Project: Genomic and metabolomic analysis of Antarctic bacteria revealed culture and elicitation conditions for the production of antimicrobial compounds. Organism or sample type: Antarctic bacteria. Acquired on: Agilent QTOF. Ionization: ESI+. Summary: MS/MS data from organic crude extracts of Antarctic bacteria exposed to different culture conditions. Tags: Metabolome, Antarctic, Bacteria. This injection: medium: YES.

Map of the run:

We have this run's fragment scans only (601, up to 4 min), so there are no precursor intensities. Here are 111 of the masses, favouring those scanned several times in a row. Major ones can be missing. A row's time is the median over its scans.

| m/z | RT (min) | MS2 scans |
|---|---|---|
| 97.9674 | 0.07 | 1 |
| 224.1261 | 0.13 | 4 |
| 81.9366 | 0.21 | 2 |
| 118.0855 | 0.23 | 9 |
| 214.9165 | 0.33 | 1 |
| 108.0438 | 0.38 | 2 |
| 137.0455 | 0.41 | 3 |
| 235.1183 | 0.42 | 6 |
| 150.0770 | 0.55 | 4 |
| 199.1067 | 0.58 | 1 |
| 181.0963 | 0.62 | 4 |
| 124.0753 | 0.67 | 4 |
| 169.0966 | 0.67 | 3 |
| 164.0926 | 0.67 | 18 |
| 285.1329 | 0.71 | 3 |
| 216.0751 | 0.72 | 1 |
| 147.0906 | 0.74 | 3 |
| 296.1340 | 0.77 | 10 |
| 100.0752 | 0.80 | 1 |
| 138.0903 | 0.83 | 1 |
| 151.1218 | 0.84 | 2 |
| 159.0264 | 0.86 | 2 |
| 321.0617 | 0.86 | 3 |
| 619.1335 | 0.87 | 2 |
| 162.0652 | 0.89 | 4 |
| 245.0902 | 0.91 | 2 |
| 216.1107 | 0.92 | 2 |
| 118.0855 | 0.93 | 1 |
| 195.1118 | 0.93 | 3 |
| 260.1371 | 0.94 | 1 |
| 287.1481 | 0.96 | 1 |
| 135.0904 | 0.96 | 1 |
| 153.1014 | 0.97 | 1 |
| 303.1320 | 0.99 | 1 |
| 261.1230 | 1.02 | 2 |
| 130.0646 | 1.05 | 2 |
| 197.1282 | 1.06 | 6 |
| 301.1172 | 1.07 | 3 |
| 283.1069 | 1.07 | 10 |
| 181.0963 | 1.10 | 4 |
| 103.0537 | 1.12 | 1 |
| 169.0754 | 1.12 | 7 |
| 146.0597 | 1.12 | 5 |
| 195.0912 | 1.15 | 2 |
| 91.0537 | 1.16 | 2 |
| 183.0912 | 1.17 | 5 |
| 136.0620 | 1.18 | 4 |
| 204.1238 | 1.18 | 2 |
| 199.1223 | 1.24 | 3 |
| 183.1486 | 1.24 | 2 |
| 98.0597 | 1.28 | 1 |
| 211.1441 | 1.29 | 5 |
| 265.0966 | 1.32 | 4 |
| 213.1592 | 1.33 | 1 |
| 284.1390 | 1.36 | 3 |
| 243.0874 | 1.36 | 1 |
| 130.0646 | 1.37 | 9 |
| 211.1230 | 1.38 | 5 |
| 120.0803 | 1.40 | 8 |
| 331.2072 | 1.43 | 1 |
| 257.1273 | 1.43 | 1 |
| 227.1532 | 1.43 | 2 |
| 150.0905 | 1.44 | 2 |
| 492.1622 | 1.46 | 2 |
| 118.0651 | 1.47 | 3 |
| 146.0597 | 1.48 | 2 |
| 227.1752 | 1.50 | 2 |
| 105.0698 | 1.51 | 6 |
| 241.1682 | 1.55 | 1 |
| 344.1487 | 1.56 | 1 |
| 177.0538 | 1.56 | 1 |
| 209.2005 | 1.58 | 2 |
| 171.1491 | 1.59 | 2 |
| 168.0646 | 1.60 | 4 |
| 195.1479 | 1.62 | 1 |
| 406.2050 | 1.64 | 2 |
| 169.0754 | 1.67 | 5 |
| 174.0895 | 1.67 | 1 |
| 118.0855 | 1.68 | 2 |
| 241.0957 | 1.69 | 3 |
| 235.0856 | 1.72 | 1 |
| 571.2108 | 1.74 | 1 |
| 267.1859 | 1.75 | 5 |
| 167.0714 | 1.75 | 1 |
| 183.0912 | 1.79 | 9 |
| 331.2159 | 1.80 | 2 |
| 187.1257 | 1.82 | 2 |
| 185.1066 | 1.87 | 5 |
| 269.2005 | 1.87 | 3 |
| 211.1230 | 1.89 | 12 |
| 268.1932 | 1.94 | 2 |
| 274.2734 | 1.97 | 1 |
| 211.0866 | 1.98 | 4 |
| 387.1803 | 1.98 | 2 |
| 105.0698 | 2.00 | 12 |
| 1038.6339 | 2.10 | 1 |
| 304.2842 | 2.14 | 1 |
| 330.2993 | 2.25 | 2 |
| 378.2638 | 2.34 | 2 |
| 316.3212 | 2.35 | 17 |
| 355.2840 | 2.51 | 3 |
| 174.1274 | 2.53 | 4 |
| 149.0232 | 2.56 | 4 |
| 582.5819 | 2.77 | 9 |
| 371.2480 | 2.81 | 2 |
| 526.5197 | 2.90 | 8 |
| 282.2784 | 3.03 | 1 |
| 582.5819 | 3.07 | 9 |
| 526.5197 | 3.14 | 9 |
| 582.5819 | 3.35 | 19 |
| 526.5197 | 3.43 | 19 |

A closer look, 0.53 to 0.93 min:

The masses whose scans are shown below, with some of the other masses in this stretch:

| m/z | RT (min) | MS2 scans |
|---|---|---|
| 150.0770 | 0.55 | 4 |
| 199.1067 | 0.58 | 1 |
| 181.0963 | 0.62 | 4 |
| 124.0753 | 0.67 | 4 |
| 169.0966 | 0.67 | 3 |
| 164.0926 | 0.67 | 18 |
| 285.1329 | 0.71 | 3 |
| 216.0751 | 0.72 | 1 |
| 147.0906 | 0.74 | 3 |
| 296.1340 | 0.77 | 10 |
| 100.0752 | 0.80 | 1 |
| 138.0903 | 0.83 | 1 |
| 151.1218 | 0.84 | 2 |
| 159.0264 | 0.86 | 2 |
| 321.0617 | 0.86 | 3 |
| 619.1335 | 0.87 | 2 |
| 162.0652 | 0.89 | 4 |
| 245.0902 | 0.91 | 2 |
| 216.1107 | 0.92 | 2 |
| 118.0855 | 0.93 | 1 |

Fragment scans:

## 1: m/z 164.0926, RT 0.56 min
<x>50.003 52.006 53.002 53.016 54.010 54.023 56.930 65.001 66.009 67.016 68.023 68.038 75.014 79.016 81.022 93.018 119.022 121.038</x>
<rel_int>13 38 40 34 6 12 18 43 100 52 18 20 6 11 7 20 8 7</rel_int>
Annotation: C7H10N5+; most likely C7H9N5 as [M+H]+. No structure assigned.
Fragment ions: 50.003 C3N+ loss of C4H10N4
Candidates for C7H9N5 [M+H]+, with the chance of each: 6-dimethylaminopurine, CN(C)c1ncnc2nc[nH]c12 0.11; N-ethyl-7H-purin-6-amine, CCNc1ncnc2nc[nH]c12 0.03; none of these 0.86

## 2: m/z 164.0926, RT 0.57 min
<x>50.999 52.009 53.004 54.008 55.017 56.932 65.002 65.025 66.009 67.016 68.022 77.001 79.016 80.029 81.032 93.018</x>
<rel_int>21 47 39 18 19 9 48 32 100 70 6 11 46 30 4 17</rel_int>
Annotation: C7H10N5+; most likely C7H9N5 as [M+H]+. No structure assigned.
Candidates for C7H9N5 [M+H]+, with the chance of each: 6-dimethylaminopurine, CN(C)c1ncnc2nc[nH]c12 0.11; N-ethyl-7H-purin-6-amine, CCNc1ncnc2nc[nH]c12 0.03; none of these 0.86

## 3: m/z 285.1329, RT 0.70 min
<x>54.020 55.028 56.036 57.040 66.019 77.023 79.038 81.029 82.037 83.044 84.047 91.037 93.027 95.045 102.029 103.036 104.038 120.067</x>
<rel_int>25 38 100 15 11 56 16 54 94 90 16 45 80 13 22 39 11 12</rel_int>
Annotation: Fragments with one fitting formula: 79.038 C2H7O3+, 77.023 C2H5O3+, 55.028 C2H3N2+.

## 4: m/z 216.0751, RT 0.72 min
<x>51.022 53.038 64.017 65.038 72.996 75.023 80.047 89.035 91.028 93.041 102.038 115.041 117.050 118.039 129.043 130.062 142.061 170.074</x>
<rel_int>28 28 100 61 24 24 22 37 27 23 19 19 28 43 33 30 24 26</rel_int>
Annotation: Ion formula probably C11H10N3O2+. A better scan would help confirm this.
Fragment ions: 129.043 C8H5N2+ loss of C3H5NO2; 118.039 C6H4N3+ loss of C5H6O2; 91.028 C5H3N2+ loss of C6H7NO2; 89.035 C2H5N2O2+ loss of C9H5N; 65.038 C5H5+ loss of C6H5N3O2; 64.017 C4H2N+ loss of C7H8N2O2; 53.038 C4H5+ loss of C7H5N3O2; 51.022 C4H3+ loss of C7H7N3O2

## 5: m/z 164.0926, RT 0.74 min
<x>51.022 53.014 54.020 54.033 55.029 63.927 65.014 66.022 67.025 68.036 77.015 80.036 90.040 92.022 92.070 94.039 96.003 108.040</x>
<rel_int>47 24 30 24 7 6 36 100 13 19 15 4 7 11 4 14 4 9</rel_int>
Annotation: Tentatively 6-dimethylaminopurine, CN(C)c1ncnc2nc[nH]c12 (C7H9N5, [M+H]+).
Fragment ions: 94.039 C4H4N3+ loss of C3H6N2; 65.014 C3HN2+ loss of C4H9N3; 55.029 C2H3N2+ loss of C5H7N3; 54.033 C3H4N+ loss of C4H6N4; 53.014 C2HN2+ loss of C5H9N3; 51.022 C4H3+ loss of C3H7N5
Candidates for C7H9N5 [M+H]+, with the chance of each: 6-dimethylaminopurine, CN(C)c1ncnc2nc[nH]c12 0.69; N,N-dimethylpurin-4-amine, CN(C)C12N=CN=CC1=NC=N2 0.04; none of these 0.27

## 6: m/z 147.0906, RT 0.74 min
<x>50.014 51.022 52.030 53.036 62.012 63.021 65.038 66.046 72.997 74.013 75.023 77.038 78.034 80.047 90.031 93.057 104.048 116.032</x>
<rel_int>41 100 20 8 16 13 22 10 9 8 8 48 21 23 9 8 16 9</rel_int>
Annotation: Tentatively Dimethylbenzimidazole, Cc1cc2nc[nH]c2cc1C (C9H10N2, [M+H]+).
Fragment ions: 104.048 C7H6N+ loss of C2H5N; 78.034 C5H4N+ loss of C4H7N; 77.038 C6H5+ loss of C3H6N2; 65.038 C5H5+ loss of C4H6N2; 63.021 C5H3+ loss of C4H8N2; 51.022 C4H3+ loss of C5H8N2
Candidates for C9H10N2 [M+H]+, with the chance of each: Dimethylbenzimidazole, Cc1cc2nc[nH]c2cc1C 0.51; 1,3-Dimethylpyrrolo[1,2-a]pyrazine, Cc1cn2cccc2c(C)n1 0.06; 3,4-Dimethylpyrrolo[1,2-a]pyrazine, Cc1ncc2cccn2c1C 0.05; none of these 0.38

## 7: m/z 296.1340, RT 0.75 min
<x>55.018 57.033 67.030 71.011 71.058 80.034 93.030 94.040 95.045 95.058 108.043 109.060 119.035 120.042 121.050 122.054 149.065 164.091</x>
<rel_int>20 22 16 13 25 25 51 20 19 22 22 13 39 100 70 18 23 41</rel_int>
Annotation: Likely N6,N6-Dimethyladenosine, CN(C)c1ncnc2c1ncn2C1OC(CO)C(O)C1O (C12H17N5O4, [M+H]+).
Fragment ions: 164.091 C6H14NO4+ loss of C6H4N4; 119.035 C5H3N4+ loss of C7H15NO4; 109.060 C2H9N2O3+ loss of C10H9N3O; 108.043 C6H6NO+ loss of C6H12N4O3; 94.040 C4H4N3+; 80.034 CH6NO3+; 67.030 C3H3N2+; 57.033 C3H5O+; 55.018 C3H3O+
Candidates for C12H17N5O4 [M+H]+, with the chance of each: N6,N6-Dimethyladenosine, CN(C)c1ncnc2c1ncn2C1OC(CO)C(O)C1O 0.76; none of these 0.24

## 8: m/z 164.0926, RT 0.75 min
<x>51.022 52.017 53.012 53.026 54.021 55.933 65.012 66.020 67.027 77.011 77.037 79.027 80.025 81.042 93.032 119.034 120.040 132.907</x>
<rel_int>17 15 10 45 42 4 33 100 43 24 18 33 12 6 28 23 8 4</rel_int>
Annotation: Likely 6-dimethylaminopurine, CN(C)c1ncnc2nc[nH]c12 (C7H9N5, [M+H]+).
Fragment ions: 119.034 C5H3N4+ loss of C2H7N; 80.025 C3H2N3+ loss of C4H8N2; 65.012 C3HN2+ loss of C4H9N3; 53.012 C2HN2+ loss of C5H9N3; 52.017 C3H2N+ loss of C4H8N4; 51.022 C4H3+ loss of C3H7N5
Candidates for C7H9N5 [M+H]+, with the chance of each: 6-dimethylaminopurine, CN(C)c1ncnc2nc[nH]c12 0.85; none of these 0.15

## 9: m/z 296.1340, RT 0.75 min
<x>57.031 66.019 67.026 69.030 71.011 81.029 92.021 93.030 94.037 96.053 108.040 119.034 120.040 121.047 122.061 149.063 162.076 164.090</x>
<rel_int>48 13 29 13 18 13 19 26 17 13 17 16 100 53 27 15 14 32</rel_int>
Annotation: Likely N6,N6-Dimethyladenosine, CN(C)c1ncnc2c1ncn2C1OC(CO)C(O)C1O (C12H17N5O4, [M+H]+). A better scan would help confirm this.
Fragment ions: 122.061 C7H8NO+ loss of C5H10N4O3
Candidates for C12H17N5O4 [M+H]+, with the chance of each: N6,N6-Dimethyladenosine, CN(C)c1ncnc2c1ncn2C1OC(CO)C(O)C1O 0.73; CN(C)c1ncnc2c1cnn2C1OC(CO)C(O)C1O 0.04; none of these 0.23

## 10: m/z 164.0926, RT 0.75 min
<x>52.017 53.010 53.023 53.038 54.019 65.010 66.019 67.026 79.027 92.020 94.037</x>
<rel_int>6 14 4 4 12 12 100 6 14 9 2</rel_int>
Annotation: Tentatively 6-dimethylaminopurine, CN(C)c1ncnc2nc[nH]c12 (C7H9N5, [M+H]+). A better scan would help confirm this.
Fragment ions: 53.038 C4H5+ loss of C3H5N5; 52.017 C3H2N+ loss of C4H8N4
Candidates for C7H9N5 [M+H]+, with the chance of each: 6-dimethylaminopurine, CN(C)c1ncnc2nc[nH]c12 0.67; N,N-dimethylpurin-4-amine, CN(C)C12N=CN=CC1=NC=N2 0.03; none of these 0.30

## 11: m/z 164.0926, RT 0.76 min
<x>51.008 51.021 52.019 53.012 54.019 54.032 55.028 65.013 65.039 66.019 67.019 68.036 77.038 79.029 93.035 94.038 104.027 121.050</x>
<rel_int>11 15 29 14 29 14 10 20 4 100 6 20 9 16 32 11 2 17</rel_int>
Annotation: Ion formula probably C7H10N5+. Much of the strong signal is not assigned to this ion.

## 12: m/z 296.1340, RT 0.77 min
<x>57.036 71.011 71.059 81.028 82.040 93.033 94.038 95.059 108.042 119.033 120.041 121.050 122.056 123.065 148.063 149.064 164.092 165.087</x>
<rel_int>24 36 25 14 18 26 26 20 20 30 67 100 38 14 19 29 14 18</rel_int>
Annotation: Likely N6,N6-Dimethyladenosine, CN(C)c1ncnc2c1ncn2C1OC(CO)C(O)C1O (C12H17N5O4, [M+H]+). A better scan would help confirm this.
Fragment ions: 165.087 C5H13N2O4+ loss of C7H5N3; 164.092 C7H10N5+ from *n1cnc2c(N(C)C)ncnc21; 95.059 C5H7N2+; 93.033 C6H5O+; 82.040 C3H4N3+; 71.059 C3H7N2+
Candidates for C12H17N5O4 [M+H]+, with the chance of each: N6,N6-Dimethyladenosine, CN(C)c1ncnc2c1ncn2C1OC(CO)C(O)C1O 0.71; CN(C)c1ncnc2c1cnn2C1OC(CO)C(O)C1O 0.04; none of these 0.25

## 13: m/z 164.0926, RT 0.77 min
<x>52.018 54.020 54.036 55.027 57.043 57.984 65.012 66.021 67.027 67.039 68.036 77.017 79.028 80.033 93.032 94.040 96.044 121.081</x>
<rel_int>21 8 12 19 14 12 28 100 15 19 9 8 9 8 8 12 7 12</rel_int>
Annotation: Tentatively 6-dimethylaminopurine, CN(C)c1ncnc2nc[nH]c12 (C7H9N5, [M+H]+).
Fragment ions: 94.040 C4H4N3+ loss of C3H6N2; 79.028 C4H3N2+ loss of C3H7N3; 65.012 C3HN2+ loss of C4H9N3; 55.027 C2H3N2+ loss of C5H7N3; 52.018 C3H2N+ loss of C4H8N4
Candidates for C7H9N5 [M+H]+, with the chance of each: 6-dimethylaminopurine, CN(C)c1ncnc2nc[nH]c12 0.53; N,N-dimethylpurin-4-amine, CN(C)C12N=CN=CC1=NC=N2 0.03; none of these 0.44

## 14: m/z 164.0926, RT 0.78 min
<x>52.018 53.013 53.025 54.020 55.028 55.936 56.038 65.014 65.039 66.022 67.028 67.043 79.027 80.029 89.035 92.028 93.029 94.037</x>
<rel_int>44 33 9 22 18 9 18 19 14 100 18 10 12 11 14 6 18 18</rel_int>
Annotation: Likely 6-dimethylaminopurine, CN(C)c1ncnc2nc[nH]c12 (C7H9N5, [M+H]+). Class: Imidazopyrimidines.
Fragment ions: 67.028 C3H3N2+ loss of C4H7N3; 65.014 C3HN2+ loss of C4H9N3; 55.028 C2H3N2+ loss of C5H7N3; 53.013 C2HN2+ loss of C5H9N3; 52.018 C3H2N+ loss of C4H8N4
Candidates for C7H9N5 [M+H]+, with the chance of each: 6-dimethylaminopurine, CN(C)c1ncnc2nc[nH]c12 0.78; N,N-dimethylpurin-4-amine, CN(C)C12N=CN=CC1=NC=N2 0.05; none of these 0.17

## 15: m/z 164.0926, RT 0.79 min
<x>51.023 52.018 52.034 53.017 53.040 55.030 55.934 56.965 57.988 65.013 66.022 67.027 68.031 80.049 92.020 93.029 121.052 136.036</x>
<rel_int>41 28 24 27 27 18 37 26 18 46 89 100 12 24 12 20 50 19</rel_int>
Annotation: Tentatively 6-dimethylaminopurine, CN(C)c1ncnc2nc[nH]c12 or a related isomer (C7H9N5, [M+H]+).
Fragment ions: 121.052 C5H5N4+ loss of C2H5N; 80.049 C5H6N+ loss of C2H4N4; 67.027 C3H3N2+ loss of C4H7N3; 65.013 C3HN2+ loss of C4H9N3; 55.030 C2H3N2+ loss of C5H7N3; 52.018 C3H2N+ loss of C4H8N4; 51.023 C4H3+ loss of C3H7N5
Candidates, with the chance of each: 6-dimethylaminopurine, CN(C)c1ncnc2nc[nH]c12 as [M+H]+ 0.43; 3,9-dimethyladenine, Cn1cnc2c(N)nc[n+](C)c21 as [M]+ 0.03; none of these 0.54

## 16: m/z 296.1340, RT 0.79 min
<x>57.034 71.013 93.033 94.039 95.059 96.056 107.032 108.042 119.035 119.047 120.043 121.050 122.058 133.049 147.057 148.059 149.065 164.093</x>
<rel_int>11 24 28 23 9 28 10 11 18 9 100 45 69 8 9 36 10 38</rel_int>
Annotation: Likely N6,N6-Dimethyladenosine, CN(C)c1ncnc2c1ncn2C1OC(CO)C(O)C1O (C12H17N5O4, [M+H]+).
Fragment ions: 164.093 C7H10N5+ from *n1cnc2c(N(C)C)ncnc21; 148.059 C5H10NO4+ loss of C7H8N4; 120.043 C7H6NO+ loss of C5H12N4O3; 96.056 C4H6N3+; 95.059 C5H7N2+; 94.039 C4H4N3+; 93.033 C6H5O+; 71.013 C3H3O2+; 57.034 C3H5O+
Candidates for C12H17N5O4 [M+H]+, with the chance of each: N6,N6-Dimethyladenosine, CN(C)c1ncnc2c1ncn2C1OC(CO)C(O)C1O 0.75; none of these 0.25

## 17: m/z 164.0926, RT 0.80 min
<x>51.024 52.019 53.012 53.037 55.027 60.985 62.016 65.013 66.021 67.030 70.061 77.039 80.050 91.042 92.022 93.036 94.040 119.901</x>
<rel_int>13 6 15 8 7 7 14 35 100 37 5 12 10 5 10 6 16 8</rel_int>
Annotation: Tentatively 6-dimethylaminopurine, CN(C)c1ncnc2nc[nH]c12 (C7H9N5, [M+H]+).
Fragment ions: 94.040 C4H4N3+ loss of C3H6N2; 80.050 C5H6N+ loss of C2H4N4; 67.030 C3H3N2+ loss of C4H7N3; 65.013 C3HN2+ loss of C4H9N3; 55.027 C2H3N2+ loss of C5H7N3; 53.037 C4H5+ loss of C3H5N5; 53.012 C2HN2+ loss of C5H9N3; 52.019 C3H2N+ loss of C4H8N4; 51.024 C4H3+ loss of C3H7N5
Candidates for C7H9N5 [M+H]+, with the chance of each: 6-dimethylaminopurine, CN(C)c1ncnc2nc[nH]c12 0.52; N,N-dimethylpurin-4-amine, CN(C)C12N=CN=CC1=NC=N2 0.03; none of these 0.45

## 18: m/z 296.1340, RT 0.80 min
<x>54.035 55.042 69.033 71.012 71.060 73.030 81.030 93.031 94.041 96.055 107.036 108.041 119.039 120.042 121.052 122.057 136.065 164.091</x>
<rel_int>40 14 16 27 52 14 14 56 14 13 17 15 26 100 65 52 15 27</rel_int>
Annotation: Likely N6,N6-Dimethyladenosine, CN(C)c1ncnc2c1ncn2C1OC(CO)C(O)C1O (C12H17N5O4, [M+H]+).
Fragment ions: 107.036 C4H3N4+ loss of C8H15NO4; 96.055 C4H6N3+; 94.041 C4H4N3+; 71.060 C3H7N2+; 71.012 C3H3O2+; 69.033 C4H5O+; 54.035 C3H4N+
Candidates for C12H17N5O4 [M+H]+, with the chance of each: N6,N6-Dimethyladenosine, CN(C)c1ncnc2c1ncn2C1OC(CO)C(O)C1O 0.79; none of these 0.21

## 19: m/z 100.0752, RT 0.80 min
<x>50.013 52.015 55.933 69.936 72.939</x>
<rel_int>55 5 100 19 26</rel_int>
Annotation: Ion formula probably C5H10NO+. Much of the strong signal is not assigned to this ion.

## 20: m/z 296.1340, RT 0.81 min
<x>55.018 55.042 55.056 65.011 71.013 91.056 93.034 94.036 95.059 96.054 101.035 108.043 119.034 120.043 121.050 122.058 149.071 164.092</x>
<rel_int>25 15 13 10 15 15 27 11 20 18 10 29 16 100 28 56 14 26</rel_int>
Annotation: Likely N6,N6-Dimethyladenosine, CN(C)c1ncnc2c1ncn2C1OC(CO)C(O)C1O (C12H17N5O4, [M+H]+).
Fragment ions: 164.092 C7H10N5+ from *n1cnc2c(N(C)C)ncnc21; 149.071 C8H9N2O+ loss of C4H9N3O3; 120.043 C7H6NO+ loss of C5H12N4O3; 101.035 C3H5N2O2+ loss of C9H13N3O2; 96.054 C4H6N3+; 95.059 C5H7N2+; 93.034 C6H5O+; 71.013 C3H3O2+; 55.018 C3H3O+
Candidates for C12H17N5O4 [M+H]+, with the chance of each: N6,N6-Dimethyladenosine, CN(C)c1ncnc2c1ncn2C1OC(CO)C(O)C1O 0.78; none of these 0.22

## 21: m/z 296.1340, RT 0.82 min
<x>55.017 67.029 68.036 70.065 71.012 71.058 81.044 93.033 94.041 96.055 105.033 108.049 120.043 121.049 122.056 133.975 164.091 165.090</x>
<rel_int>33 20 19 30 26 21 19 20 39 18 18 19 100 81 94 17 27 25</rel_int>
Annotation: Tentatively N6,N6-Dimethyladenosine, CN(C)c1ncnc2c1ncn2C1OC(CO)C(O)C1O (C12H17N5O4, [M+H]+).
Fragment ions: 120.043 C7H6NO+ loss of C5H12N4O3; 105.033 C7H5O+ loss of C5H13N5O3; 96.055 C4H6N3+; 93.033 C6H5O+; 81.044 C4H5N2+; 71.012 C3H3O2+; 70.065 C4H8N+; 67.029 C3H3N2+; 55.017 C3H3O+
Candidates for C12H17N5O4 [M+H]+, with the chance of each: N6,N6-Dimethyladenosine, CN(C)c1ncnc2c1ncn2C1OC(CO)C(O)C1O 0.70; none of these 0.30

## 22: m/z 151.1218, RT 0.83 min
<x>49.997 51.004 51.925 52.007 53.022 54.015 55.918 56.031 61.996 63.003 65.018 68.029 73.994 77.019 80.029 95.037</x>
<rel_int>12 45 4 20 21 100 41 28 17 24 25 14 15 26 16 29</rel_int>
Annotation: Composition C9H15N2+; not identified further. A better scan would help confirm this. Much of the strong signal is not assigned to this ion.

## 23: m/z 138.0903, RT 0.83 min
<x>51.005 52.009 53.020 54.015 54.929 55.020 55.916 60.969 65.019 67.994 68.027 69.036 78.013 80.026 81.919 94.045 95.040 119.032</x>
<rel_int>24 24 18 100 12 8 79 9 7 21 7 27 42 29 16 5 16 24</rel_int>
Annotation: Composition C8H12NO+; not identified further. A better scan would help confirm this. Much of the strong signal is not assigned to this ion.

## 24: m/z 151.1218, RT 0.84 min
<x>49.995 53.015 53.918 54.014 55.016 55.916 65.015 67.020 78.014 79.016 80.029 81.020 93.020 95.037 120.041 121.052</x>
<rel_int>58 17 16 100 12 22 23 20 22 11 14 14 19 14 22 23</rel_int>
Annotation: Ion formula probably C9H15N2+. A better scan would help confirm this. Much of the strong signal is not assigned to this ion.

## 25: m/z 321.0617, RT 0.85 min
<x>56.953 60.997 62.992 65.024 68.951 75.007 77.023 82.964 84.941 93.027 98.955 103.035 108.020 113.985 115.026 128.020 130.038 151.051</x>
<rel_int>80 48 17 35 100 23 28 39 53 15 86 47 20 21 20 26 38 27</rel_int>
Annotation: Fragments with one fitting formula: 77.023 C2H5O3+, 75.007 C2H3O3+.

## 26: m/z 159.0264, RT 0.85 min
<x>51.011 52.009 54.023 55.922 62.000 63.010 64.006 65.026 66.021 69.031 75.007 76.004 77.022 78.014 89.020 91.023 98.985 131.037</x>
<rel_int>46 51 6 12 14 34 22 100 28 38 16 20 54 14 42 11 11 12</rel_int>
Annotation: Tentatively Allopurinol, Oc1ncnc2n[nH]cc12 (C5H4N4O, [M+Na]+). Class: Pyrazolopyrimidines.
Fragment ions: 62.000 C2HNNa+ loss of C3H3N3O
Candidates for C5H4N4O [M+Na]+, with the chance of each: Allopurinol, Oc1ncnc2n[nH]cc12 0.56; none of these 0.44

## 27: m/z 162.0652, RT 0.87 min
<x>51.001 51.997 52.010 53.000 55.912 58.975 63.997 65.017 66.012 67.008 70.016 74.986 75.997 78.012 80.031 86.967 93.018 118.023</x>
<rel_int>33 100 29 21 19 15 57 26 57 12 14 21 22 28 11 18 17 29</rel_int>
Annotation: Ion formula probably C8H8N3O+. A better scan would help confirm this. Much of the strong signal is not assigned to this ion.

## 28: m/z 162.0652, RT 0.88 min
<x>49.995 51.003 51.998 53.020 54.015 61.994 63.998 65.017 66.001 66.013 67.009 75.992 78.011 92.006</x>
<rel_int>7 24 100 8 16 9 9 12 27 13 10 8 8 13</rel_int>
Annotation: Composition C8H8N3O+; not identified further. A better scan would help confirm this. Much of the strong signal is not assigned to this ion.

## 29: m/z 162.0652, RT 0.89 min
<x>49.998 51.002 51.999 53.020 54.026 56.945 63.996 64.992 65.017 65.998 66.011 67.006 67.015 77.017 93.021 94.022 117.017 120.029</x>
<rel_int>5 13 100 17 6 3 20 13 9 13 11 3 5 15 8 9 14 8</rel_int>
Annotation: Ion formula probably C8H8N3O+. A better scan would help confirm this. Much of the strong signal is not assigned to this ion.

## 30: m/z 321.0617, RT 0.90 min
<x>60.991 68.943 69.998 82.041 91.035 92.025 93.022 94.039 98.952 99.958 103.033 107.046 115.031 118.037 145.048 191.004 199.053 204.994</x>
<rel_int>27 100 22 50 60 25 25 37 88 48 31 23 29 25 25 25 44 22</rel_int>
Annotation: Ion formula probably C16H14KN2O3+. Another ion of the same compound would help confirm this. Much of the strong signal is not assigned to this ion.

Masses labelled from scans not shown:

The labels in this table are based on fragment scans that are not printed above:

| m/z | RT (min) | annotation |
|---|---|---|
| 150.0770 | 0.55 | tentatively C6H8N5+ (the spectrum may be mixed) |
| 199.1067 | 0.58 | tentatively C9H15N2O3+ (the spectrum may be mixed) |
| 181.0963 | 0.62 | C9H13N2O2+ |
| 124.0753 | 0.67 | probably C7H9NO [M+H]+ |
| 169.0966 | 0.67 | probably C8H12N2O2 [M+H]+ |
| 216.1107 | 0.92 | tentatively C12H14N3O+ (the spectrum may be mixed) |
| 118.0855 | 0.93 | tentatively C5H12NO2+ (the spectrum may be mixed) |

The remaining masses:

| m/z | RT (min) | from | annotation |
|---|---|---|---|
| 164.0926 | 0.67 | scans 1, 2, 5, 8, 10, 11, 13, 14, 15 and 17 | likely 6-dimethylaminopurine, C7H9N5 [M+H]+ |
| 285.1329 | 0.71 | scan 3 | unassigned |
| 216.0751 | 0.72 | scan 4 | tentatively C11H10N3O2+ |
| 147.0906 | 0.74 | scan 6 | tentatively Dimethylbenzimidazole, C9H10N2 [M+H]+ |
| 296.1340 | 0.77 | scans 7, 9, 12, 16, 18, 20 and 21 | likely N6,N6-Dimethyladenosine, C12H17N5O4 [M+H]+ |
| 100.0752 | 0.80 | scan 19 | tentatively C5H10NO+ (the spectrum may be mixed) |
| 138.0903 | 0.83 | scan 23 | probably C8H12NO+ (the spectrum may be mixed) |
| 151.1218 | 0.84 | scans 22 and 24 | probably C9H15N2+ (the spectrum may be mixed) |
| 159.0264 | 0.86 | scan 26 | tentatively Allopurinol, C5H4N4O [M+Na]+ |
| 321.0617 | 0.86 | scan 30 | tentatively C16H14KN2O3+ (the spectrum may be mixed) |
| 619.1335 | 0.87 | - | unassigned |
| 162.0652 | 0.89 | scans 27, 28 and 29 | tentatively C8H8N3O+ (the spectrum may be mixed) |
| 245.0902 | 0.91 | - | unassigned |